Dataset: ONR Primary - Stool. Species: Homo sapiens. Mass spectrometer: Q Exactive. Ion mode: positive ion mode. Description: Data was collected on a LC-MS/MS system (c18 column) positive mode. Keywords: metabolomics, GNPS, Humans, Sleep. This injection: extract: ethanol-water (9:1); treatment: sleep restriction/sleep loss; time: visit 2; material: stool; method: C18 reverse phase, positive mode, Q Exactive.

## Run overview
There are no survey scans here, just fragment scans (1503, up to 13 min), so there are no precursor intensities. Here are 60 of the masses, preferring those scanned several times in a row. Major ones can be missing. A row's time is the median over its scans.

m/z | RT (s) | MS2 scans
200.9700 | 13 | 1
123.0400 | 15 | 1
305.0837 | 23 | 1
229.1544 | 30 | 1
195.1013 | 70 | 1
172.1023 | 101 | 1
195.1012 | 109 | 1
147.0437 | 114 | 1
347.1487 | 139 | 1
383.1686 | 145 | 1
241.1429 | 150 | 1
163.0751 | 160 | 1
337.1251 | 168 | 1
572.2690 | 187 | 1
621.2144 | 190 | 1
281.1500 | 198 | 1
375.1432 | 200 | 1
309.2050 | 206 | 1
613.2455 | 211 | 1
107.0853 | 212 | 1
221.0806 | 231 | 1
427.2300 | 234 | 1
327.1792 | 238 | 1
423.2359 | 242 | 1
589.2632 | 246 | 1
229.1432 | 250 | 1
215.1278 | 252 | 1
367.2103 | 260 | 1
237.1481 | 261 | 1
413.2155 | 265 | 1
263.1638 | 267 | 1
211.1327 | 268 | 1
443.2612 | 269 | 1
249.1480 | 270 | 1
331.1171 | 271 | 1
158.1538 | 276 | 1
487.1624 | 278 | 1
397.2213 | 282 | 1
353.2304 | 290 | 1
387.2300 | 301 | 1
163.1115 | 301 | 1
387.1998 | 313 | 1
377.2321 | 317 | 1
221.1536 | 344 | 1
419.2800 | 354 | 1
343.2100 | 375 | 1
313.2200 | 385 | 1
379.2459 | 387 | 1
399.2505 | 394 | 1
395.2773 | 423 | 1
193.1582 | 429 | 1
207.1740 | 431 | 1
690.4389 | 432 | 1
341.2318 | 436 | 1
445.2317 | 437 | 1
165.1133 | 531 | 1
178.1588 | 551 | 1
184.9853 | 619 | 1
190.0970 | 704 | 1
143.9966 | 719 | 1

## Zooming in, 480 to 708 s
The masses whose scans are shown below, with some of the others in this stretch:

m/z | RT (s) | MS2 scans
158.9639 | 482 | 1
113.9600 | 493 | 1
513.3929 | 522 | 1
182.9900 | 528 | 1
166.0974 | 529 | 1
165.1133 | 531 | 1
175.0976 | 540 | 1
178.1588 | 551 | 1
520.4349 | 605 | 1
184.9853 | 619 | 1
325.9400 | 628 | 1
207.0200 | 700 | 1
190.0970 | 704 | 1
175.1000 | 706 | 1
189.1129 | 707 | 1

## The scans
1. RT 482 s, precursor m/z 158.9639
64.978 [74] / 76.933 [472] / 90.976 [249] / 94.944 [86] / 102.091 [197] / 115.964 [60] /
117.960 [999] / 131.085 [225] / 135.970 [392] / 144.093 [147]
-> Likely salt cluster ion. Confidence 0.80.

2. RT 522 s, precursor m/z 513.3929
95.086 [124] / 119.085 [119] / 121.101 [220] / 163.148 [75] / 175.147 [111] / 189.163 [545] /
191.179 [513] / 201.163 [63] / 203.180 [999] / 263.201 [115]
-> Ion formula C33H53O4+; adduct and structure open. Confidence 1.00. Likely class: Prenol lipids.
Peak assignments: m/z 95.086 C7H11+ | m/z 119.085 C9H11+ | m/z 121.101 C9H13+ | m/z 163.148 C12H19+ | m/z 175.147 C13H19+ | m/z 189.163 C14H21+ | m/z 191.179 C14H23+ | m/z 201.163 C15H21+ | m/z 203.180 C15H23+ | m/z 263.201 C17H27O2+

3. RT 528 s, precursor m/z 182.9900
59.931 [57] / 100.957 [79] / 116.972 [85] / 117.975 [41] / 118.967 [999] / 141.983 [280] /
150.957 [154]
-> Likely inorganic or metal-containing ion. Confidence 0.80.

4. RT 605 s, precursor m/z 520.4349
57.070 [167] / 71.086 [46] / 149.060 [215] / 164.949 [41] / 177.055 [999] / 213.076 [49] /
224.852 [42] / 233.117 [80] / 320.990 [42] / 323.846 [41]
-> Likely formula C32H54O4 ([M+NH4]+, ion C32H58NO4+). Confidence 0.98.
Peak assignments: m/z 57.070 C4H9+ | m/z 71.086 C5H11+ | m/z 149.060 C9H9O2+ | m/z 177.055 C10H9O3+ | m/z 233.117 C14H17O3+

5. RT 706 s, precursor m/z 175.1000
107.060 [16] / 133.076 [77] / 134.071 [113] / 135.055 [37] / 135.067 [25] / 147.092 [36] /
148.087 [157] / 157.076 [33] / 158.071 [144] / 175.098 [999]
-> Ion formula C9H11N4+; adduct and structure open. Confidence 0.91.
Peak assignments: m/z 107.060 C6H7N2+ | m/z 133.076 C8H9N2+ | m/z 134.071 C7H8N3+ | m/z 135.067 C6H7N4+ | m/z 148.087 C8H10N3+ | m/z 158.071 C9H8N3+ | m/z 175.098 C9H11N4+ (precursor)

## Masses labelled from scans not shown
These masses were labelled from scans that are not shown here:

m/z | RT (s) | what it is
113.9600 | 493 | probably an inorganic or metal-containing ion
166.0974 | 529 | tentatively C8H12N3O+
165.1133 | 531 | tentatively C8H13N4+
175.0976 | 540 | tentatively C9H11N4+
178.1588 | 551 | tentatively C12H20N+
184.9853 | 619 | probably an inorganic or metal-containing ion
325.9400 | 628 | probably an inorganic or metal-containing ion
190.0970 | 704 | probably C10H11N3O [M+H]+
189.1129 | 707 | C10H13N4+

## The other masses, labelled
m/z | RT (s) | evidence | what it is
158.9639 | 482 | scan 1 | probably a salt cluster ion
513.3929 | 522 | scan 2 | C33H53O4+
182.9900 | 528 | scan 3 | probably an inorganic or metal-containing ion
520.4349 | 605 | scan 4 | probably C32H54O4 [M+NH4]+
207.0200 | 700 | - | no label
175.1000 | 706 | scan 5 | C9H11N4+